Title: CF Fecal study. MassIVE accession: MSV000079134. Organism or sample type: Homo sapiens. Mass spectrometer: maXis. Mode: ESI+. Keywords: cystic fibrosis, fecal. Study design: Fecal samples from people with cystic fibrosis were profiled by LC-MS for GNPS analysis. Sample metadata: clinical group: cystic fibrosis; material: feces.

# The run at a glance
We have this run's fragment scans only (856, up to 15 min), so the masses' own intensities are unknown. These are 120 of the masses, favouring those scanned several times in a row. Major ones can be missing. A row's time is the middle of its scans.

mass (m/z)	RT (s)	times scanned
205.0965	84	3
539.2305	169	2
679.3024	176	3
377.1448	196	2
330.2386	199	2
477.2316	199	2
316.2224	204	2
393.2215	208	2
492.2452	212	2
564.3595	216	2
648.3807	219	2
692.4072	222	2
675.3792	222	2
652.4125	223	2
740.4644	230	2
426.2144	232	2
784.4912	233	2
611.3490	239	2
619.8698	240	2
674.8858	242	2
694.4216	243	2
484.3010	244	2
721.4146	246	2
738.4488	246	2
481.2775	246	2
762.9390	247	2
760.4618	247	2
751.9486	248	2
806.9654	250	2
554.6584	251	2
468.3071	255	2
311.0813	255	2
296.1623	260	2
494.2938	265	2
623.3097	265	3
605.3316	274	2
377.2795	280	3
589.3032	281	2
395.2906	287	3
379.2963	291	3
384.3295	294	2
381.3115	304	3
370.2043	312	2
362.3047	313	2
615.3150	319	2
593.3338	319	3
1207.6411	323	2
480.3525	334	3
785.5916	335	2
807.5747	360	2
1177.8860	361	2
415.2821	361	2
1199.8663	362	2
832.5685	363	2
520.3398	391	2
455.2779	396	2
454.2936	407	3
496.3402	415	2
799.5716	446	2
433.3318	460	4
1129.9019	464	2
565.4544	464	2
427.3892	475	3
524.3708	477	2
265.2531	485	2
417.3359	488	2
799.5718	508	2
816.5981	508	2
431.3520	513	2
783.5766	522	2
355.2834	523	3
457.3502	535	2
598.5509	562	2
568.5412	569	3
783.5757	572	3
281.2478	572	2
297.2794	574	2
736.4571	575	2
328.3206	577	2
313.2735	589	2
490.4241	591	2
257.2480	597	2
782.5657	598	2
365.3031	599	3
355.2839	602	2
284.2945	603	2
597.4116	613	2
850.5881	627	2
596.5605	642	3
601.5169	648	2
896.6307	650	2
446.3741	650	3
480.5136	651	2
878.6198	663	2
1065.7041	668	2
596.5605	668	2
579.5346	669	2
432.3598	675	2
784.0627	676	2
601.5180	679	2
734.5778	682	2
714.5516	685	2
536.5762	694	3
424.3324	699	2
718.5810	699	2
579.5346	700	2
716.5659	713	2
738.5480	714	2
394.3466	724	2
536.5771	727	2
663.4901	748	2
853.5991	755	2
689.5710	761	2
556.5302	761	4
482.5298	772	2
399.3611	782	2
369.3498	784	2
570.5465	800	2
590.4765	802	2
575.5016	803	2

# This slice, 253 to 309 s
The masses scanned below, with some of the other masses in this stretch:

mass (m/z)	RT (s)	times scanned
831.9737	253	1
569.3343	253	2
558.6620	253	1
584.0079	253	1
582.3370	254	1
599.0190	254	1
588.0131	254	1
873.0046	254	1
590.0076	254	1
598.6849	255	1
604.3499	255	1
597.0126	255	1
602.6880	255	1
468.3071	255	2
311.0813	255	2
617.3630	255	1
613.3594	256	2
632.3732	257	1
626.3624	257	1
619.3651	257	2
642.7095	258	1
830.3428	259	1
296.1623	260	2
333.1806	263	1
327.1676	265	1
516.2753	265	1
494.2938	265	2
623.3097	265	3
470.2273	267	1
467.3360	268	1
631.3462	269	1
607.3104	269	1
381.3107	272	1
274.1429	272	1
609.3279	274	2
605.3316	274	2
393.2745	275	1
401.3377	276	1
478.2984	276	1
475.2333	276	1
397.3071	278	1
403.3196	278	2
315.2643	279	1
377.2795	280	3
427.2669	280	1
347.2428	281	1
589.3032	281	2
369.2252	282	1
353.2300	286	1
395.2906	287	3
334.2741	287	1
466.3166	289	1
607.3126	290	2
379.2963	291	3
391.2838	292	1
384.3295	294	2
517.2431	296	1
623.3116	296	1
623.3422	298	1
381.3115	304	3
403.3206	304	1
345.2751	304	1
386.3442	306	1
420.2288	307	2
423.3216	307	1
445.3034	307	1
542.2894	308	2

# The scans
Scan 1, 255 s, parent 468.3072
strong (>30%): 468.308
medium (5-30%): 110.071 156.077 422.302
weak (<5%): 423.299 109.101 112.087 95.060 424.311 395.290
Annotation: Ion formula C24H42N3O6+; adduct and structure open.
Ranked candidates for C24H41N3O6 [M+H]+:
  O=C(O)CCCCCCCCCCCCCCCC(O)C(=O)NC(Cc1cnc[nH]1)C(=O)O (in silico) 0.10
  CCCCCCCCC1OOC(CCCCCCCC(=O)NC(Cc2cnc[nH]2)C(=O)O)O1 (in silico) 0.05
  none of these 0.85
Assigned peaks:
  95.060 C5H7N2+
  109.101 C8H13+
  110.071 C5H8N3+
  112.087 C5H10N3+
  156.077 C6H10N3O2+
  395.290 C22H39N2O4+ loss of C2H3NO2
  422.302 C23H40N3O4+ loss of CH2O2
  468.308 C24H42N3O6+ precursor

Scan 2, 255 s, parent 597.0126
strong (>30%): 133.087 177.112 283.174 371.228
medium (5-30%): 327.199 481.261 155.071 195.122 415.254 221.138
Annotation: Small ions: 133.087 C6H13O3+. Formula: undetermined. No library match.

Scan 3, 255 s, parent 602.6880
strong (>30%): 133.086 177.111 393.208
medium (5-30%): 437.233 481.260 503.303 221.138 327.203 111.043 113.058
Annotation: Small ions: 133.086 C6H13O3+. Formula: undetermined. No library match.

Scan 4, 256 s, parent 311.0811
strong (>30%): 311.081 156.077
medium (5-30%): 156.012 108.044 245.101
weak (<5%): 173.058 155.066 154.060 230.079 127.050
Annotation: [M+H]+ of C12H14N4O4S, probably Sulfadimethoxine, COc1cc(NS(=O)(=O)c2ccc(N)cc2)nc(OC)n1.
Ranked candidates for C12H14N4O4S [M+H]+:
  Sulfadimethoxine, COc1cc(NS(=O)(=O)c2ccc(N)cc2)nc(OC)n1 0.77
  sulphamoprine, COc1cc(OC)nc(NS(=O)(=O)c2ccc(N)cc2)n1 0.09
  Sulfadoxine, COc1ncnc(NS(=O)(=O)c2ccc(N)cc2)c1OC 0.05
  none of these 0.09
Assigned peaks:
  108.044 C6H6NO+
  127.050 C5H7N2O2+
  154.060 C6H8N3O2+
  156.012 C6H6NO2S+
  156.077 C6H10N3O2+
  173.058 C9H7N3O+•
  245.101 C12H13N4O2+ loss of H2O2S
  311.081 C12H15N4O4S+ precursor

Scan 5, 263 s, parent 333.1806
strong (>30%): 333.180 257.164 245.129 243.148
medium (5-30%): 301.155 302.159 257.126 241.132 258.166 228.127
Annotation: Likely formula C18H24N2O4 ([M+H]+, ion C18H25N2O4+).
Assigned peaks:
  241.132 C15H17N2O+ loss of C3H8O3
  243.148 C15H19N2O+ loss of C3H6O3
  245.129 C14H17N2O2+ loss of C4H8O2
  257.164 C16H21N2O+ loss of C2H4O3
  301.155 C17H21N2O3+ loss of CH4O
  333.180 C18H25N2O4+ precursor

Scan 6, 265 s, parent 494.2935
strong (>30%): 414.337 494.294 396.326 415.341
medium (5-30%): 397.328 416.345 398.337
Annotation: Likely formula C27H43NO5S ([M+H]+, ion C27H44NO5S+).
Assigned peaks:
  396.326 C27H42NO+ loss of H2O4S
  414.337 C27H44NO2+ loss of SO3
  494.294 C27H44NO5S+ precursor

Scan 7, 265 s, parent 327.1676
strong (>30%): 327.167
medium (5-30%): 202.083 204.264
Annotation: Likely formula C17H24N2O3 ([M+Na]+, ion C17H24N2NaO3+). This scan alone may not settle the call.
Ranked candidates for C17H24N2O3 [M+Na]+:
  Tilisolol, Cn1cc(OCC(O)CNC(C)(C)C)c2ccccc2c1=O 0.09
  COC(=O)C(Cc1ccccc1)NC(=O)C1(N)CCCCC1 0.03
  none of these 0.88
Assigned peaks:
  202.083 C10H13NNaO2+
  327.167 C17H24N2NaO3+ precursor

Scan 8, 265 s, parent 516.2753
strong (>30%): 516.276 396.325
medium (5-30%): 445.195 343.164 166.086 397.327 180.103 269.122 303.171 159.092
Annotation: Appears at about the same time as scan 6, and the two masses fit one molecule, C27H43NO5S, as [M+H]+ there and [M+Na]+ here. So this ion is probably C27H43NNaO5S+.
Assigned peaks:
  166.086 C9H12NO2+
  396.325 C25H43NNaO+
  516.276 C27H43NNaO5S+ precursor

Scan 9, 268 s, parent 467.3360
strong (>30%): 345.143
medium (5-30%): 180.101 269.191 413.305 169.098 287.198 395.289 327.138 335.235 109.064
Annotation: Tentative composition C27H47O6+. Much of the strong signal is not assigned to this ion.

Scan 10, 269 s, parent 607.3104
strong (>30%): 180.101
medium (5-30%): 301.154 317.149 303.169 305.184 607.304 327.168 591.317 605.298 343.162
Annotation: Tentative composition C33H43N4O7+.
Assigned peaks:
  180.101 C10H14NO2+
  301.154 C17H21N2O3+
  303.169 C17H23N2O3+
  305.184 C17H25N2O3+
  317.149 C17H21N2O4+

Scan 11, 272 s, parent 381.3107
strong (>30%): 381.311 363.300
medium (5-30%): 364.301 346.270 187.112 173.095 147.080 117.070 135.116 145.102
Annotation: Tentative composition C22H41N2O3+.
Assigned peaks:
  117.070 C9H9+
  135.116 C10H15+
  145.102 C11H13+
  147.080 C10H11O+
  173.095 C12H13O+
  187.112 C13H15O+
  363.300 C22H39N2O2+ loss of H2O
  381.311 C22H41N2O3+ precursor

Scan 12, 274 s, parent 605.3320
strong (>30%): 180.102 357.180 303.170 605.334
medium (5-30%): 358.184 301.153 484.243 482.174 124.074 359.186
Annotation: Tentative composition C34H45N4O6+. This scan alone may not settle the call.
Assigned peaks:
  180.102 C10H14NO2+
  301.153 C17H21N2O3+
  303.170 C17H23N2O3+
  357.180 C20H25N2O4+
  484.243 C26H34N3O6+
  605.334 C34H45N4O6+ precursor

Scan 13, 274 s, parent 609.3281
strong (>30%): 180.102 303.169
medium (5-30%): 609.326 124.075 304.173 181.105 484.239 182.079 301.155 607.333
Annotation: Likely formula C33H44N4O7 ([M+H]+, ion C33H45N4O7+).
Assigned peaks:
  124.075 C7H10NO+
  180.102 C10H14NO2+
  301.155 C17H21N2O3+
  303.169 C17H23N2O3+
  609.326 C33H45N4O7+ precursor

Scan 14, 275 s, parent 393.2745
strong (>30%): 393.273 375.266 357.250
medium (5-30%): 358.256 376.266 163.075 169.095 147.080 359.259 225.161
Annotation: Tentative composition C22H37N2O4+.
Assigned peaks:
  147.080 C10H11O+
  163.075 C10H11O2+
  357.250 C22H33N2O2+ loss of 2 H2O
  375.266 C22H35N2O3+ loss of H2O
  393.273 C22H37N2O4+ precursor

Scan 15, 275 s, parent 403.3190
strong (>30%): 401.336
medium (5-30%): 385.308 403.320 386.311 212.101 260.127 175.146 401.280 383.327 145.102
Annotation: Tentative composition C26H43O3+. This scan alone may not settle the call. Much of the strong signal is not assigned to this ion.

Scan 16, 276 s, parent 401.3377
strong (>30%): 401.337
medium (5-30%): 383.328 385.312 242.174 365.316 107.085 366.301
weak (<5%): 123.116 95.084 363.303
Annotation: Tentative composition C22H45N2O4+. The call may need more than this one scan.

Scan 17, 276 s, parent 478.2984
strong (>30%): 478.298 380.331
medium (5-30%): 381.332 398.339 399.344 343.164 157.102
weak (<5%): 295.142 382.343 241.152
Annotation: Tentative composition C27H44NO4S+.
Assigned peaks:
  380.331 C27H42N+ loss of H2O4S
  382.343 C27H44N+ loss of O4S
  398.339 C27H44NO+ loss of SO3
  478.298 C27H44NO4S+ precursor

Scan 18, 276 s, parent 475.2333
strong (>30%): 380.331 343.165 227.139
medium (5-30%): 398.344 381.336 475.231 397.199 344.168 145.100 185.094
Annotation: Ion formula C26H35O8+; adduct and structure open. This scan alone may not settle the call. Much of the strong signal is not assigned to this ion.

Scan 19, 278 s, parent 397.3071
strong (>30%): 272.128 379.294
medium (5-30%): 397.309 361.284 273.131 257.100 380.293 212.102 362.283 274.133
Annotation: Tentative composition C27H41O2+. The call may need more than this one scan. Much of the strong signal is not assigned to this ion.

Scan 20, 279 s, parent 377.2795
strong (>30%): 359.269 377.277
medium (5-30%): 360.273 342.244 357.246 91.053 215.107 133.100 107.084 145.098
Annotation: Likely formula C22H36N2O3 ([M+H]+, ion C22H37N2O3+).
Assigned peaks:
  91.053 C7H7+
  107.084 C8H11+
  133.100 C10H13+
  342.244 C22H32NO2+ loss of H2O + NH3
  359.269 C22H35N2O2+ loss of H2O
  377.277 C22H37N2O3+ precursor

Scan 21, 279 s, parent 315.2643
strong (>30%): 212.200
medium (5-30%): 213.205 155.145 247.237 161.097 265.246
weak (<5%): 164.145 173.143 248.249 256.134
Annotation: Ion formula C17H35N2O3+; adduct and structure open. This scan alone may not settle the call.
Ranked candidates for C17H34N2O3 [M+H]+:
  2-[3-(decanoylamino)propyl-dimethylazaniumyl]acetate, CCCCCCCCCC(=O)NCCC[N+](C)(C)CC(=O)[O-] 0.48
  none of these 0.52
Assigned peaks:
  161.097 C11H13O+
  212.200 C13H26NO+
  247.237 C13H31N2O2+ loss of C4H4O

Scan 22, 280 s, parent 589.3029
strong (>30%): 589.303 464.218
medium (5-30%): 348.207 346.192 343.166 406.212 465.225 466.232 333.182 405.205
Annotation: Likely formula C33H40N4O6 ([M+H]+, ion C33H41N4O6+).
Ranked candidates for C33H40N4O6 [M+H]+:
  CC=C1C(=CC2=NC(=Cc3[nH]c(CC4NC(=O)C(CC)=C4C)c(C)c3CCC(=O)O)C(CCC(=O)O)=C2C)NC(=O)C1C (in silico) 0.13
  none of these 0.87
Assigned peaks:
  343.166 C19H23N2O4+
  405.205 C26H29O4+
  406.212 C24H28N3O3+
  464.218 C26H30N3O5+
  465.225 C28H33O6+
  466.232 C26H32N3O5+
  589.303 C33H41N4O6+ precursor

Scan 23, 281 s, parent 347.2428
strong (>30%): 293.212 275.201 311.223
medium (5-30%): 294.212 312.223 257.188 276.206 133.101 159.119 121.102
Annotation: Likely formula C18H34O6 ([M+H]+, ion C18H35O6+).
Assigned peaks:
  121.102 C9H13+
  133.101 C10H13+
  257.188 C18H25O+
  275.201 C18H27O2+
  293.212 C18H29O3+ loss of 3 H2O

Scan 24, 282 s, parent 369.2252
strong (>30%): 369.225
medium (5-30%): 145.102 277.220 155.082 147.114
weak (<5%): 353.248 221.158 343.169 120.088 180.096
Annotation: Appears at about the same time as scan 23, and the two masses fit one molecule, C18H34O6, as [M+H]+ there and [M+Na]+ here. The ion is then C18H34NaO6+.

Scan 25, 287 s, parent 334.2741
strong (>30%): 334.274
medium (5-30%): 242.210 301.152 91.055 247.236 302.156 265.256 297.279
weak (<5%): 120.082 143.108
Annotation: Ion formula C21H36NO2+; adduct and structure open. This scan alone may not settle the call.

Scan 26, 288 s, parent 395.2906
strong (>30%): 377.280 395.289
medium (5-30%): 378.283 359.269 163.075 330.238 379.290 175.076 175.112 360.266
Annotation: Tentative composition C22H39N2O4+. This ion alone may not settle the call.
Assigned peaks:
  163.075 C10H11O2+
  175.076 C11H11O2+
  175.112 C12H15O+
  359.269 C22H35N2O2+ loss of 2 H2O
  377.280 C22H37N2O3+ loss of H2O
  395.289 C22H39N2O4+ precursor

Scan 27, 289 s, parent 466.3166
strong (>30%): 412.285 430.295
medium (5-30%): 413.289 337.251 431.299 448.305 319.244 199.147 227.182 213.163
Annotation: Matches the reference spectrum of glycocholic acid. Formula C26H43NO6, ion [M+H]+, structure C(NC(=O)CCC(C)C1CCC2C3C(O)CC4CC(O)CCC4(C)C3CC(O)C12C)C(=O)O.
Assigned peaks:
  199.147 C15H19+
  213.163 C16H21+
  337.251 C24H33O+
  412.285 C26H38NO3+ loss of 3 H2O
  430.295 C26H40NO4+ loss of 2 H2O
  448.305 C26H42NO5+ loss of H2O

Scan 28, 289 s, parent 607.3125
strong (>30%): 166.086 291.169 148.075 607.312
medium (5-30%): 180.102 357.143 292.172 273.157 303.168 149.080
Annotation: Likely formula C33H42N4O7 ([M+H]+, ion C33H43N4O7+). Class: Tetrapyrroles and derivatives.
Assigned peaks:
  148.075 C9H10NO+
  166.086 C9H12NO2+
  180.102 C10H14NO2+
  273.157 C16H21N2O2+
  291.169 C16H23N2O3+
  303.168 C17H23N2O3+
  357.143 C19H21N2O5+
  607.312 C33H43N4O7+ precursor

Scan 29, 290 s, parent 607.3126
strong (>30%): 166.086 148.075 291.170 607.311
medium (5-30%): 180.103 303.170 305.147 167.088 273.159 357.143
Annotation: Likely formula C33H42N4O7 ([M+H]+, ion C33H43N4O7+).
Assigned peaks:
  148.075 C9H10NO+
  166.086 C9H12NO2+
  180.103 C10H14NO2+
  273.159 C16H21N2O2+
  291.170 C16H23N2O3+
  303.170 C17H23N2O3+
  305.147 C16H21N2O4+
  357.143 C19H21N2O5+
  607.311 C33H43N4O7+ precursor

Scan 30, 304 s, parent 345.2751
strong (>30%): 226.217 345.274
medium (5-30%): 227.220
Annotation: Likely formula C18H36N2O4 ([M+H]+, ion C18H37N2O4+). This scan alone may not settle the call.
Ranked candidates for C18H36N2O4 [M+H]+:
  CCCCCCCCCCCC(=O)NCCN(CCO)CC(=O)O 0.32
  CCCCCCCCCCCC(=O)NCCN(CC(=O)O)C(C)O 0.03
  N-[2-[2-(2-amino-2-oxoethoxy)ethoxy]ethyl]dodecanamide, CCCCCCCCCCCC(=O)NCCOCCOCC(N)=O 0.03
  2-[2-(dodecanoylamino)ethyl-ethoxyamino]acetic acid, CCCCCCCCCCCC(=O)NCCN(CC(=O)O)OCC 0.03
  none of these 0.59
Assigned peaks:
  226.217 C14H28NO+
  345.274 C18H37N2O4+ precursor

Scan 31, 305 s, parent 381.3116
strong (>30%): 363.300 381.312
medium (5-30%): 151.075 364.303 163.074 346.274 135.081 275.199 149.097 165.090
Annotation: Tentative composition C22H41N2O3+.
Assigned peaks:
  135.081 C9H11O+
  149.097 C10H13O+
  151.075 C9H11O2+
  163.074 C10H11O2+
  165.090 C10H13O2+
  346.274 C22H36NO2+ loss of H2O + NH3
  363.300 C22H39N2O2+ loss of H2O
  381.312 C22H41N2O3+ precursor

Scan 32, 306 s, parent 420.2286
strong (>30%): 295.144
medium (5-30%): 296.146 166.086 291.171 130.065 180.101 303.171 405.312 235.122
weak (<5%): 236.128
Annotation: Tentative composition C25H30N3O3+.
Assigned peaks:
  130.065 C9H8N+
  166.086 C9H12NO2+
  180.101 C10H14NO2+
  235.122 C16H15N2+
  236.128 C13H18NO3+
  291.171 C16H23N2O3+
  295.144 C18H19N2O2+
  303.171 C17H23N2O3+

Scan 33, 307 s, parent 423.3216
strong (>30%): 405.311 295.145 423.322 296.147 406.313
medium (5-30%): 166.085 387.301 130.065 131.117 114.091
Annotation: Tentative composition C24H43N2O4+.
Assigned peaks:
  114.091 C6H12NO+
  130.065 C9H8N+
  131.117 C6H15N2O+
  166.085 C9H12NO2+
  387.301 C24H39N2O2+ loss of 2 H2O
  405.311 C24H41N2O3+ loss of H2O
  423.322 C24H43N2O4+ precursor

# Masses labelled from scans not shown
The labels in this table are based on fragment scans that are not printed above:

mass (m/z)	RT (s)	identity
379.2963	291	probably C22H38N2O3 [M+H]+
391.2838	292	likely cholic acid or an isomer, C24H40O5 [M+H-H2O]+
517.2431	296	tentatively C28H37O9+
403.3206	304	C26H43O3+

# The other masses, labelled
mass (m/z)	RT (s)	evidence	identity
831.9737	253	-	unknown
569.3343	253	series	probably an ethoxylated polymer, in a series 44.026 Da apart in neutral mass
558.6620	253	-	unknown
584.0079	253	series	probably an ethoxylated polymer, in a series 44.026 Da apart in neutral mass
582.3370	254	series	probably an ethoxylated polymer, in a series 44.026 Da apart in neutral mass
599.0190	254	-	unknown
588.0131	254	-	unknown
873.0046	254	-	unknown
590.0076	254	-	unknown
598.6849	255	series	probably an ethoxylated polymer, in a series 44.026 Da apart in neutral mass
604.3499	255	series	probably an ethoxylated polymer, in a series 44.026 Da apart in neutral mass
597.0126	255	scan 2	unknown
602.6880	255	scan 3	unknown
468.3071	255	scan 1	C24H42N3O6+
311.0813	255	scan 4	likely Sulfadimethoxine, C12H14N4O4S [M+H]+, often an added standard
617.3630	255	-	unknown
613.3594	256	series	probably an ethoxylated polymer, in a series 44.026 Da apart in neutral mass
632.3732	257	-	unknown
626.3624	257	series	probably an ethoxylated polymer, in a series 44.026 Da apart in neutral mass
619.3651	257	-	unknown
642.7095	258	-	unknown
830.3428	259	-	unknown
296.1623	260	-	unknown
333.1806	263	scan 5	probably C18H24N2O4 [M+H]+
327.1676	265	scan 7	probably C17H24N2O3 [M+Na]+
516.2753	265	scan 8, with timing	probably [M+Na]+ of the molecule that gives 494.2938 (C27H43NO5S)
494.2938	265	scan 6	probably C27H43NO5S [M+H]+
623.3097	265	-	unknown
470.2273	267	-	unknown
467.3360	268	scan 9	tentatively C27H47O6+ (the spectrum may be mixed)
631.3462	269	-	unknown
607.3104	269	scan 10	tentatively C33H43N4O7+
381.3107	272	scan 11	tentatively C22H41N2O3+
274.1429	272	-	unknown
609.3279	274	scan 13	probably C33H44N4O7 [M+H]+
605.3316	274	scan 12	tentatively C34H45N4O6+
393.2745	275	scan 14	tentatively C22H37N2O4+
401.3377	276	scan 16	tentatively C22H45N2O4+
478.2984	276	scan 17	tentatively C27H44NO4S+
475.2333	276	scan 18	probably C26H35O8+ (the spectrum may be mixed)
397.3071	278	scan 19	tentatively C27H41O2+ (the spectrum may be mixed)
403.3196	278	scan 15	tentatively C26H43O3+ (the spectrum may be mixed)
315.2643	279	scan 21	probably C17H35N2O3+
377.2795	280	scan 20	probably C22H36N2O3 [M+H]+
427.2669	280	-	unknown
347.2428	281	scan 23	probably C18H34O6 [M+H]+
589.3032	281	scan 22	probably C33H40N4O6 [M+H]+
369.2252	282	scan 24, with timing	probably [M+Na]+ of the molecule that gives 347.2428 (C18H34O6)
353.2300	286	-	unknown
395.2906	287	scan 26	tentatively C22H39N2O4+
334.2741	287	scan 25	probably C21H36NO2+
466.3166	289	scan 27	putatively glycocholic acid, C26H43NO6 [M+H]+
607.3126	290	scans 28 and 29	probably C33H42N4O7 [M+H]+
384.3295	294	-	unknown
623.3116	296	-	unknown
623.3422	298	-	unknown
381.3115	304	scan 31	tentatively C22H41N2O3+
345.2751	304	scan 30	probably C18H36N2O4 [M+H]+
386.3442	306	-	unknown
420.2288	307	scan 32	tentatively C25H30N3O3+
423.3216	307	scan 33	tentatively C24H43N2O4+
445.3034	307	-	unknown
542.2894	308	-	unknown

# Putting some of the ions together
- At 265 s, 2 masses probably come from one molecule, C27H43NO5S: 494.2938 [M+H]+ and 516.2753 [M+Na]+.
- At 281 s, 2 masses probably come from one molecule, C18H34O6: 347.2428 [M+H]+ and 369.2252 [M+Na]+.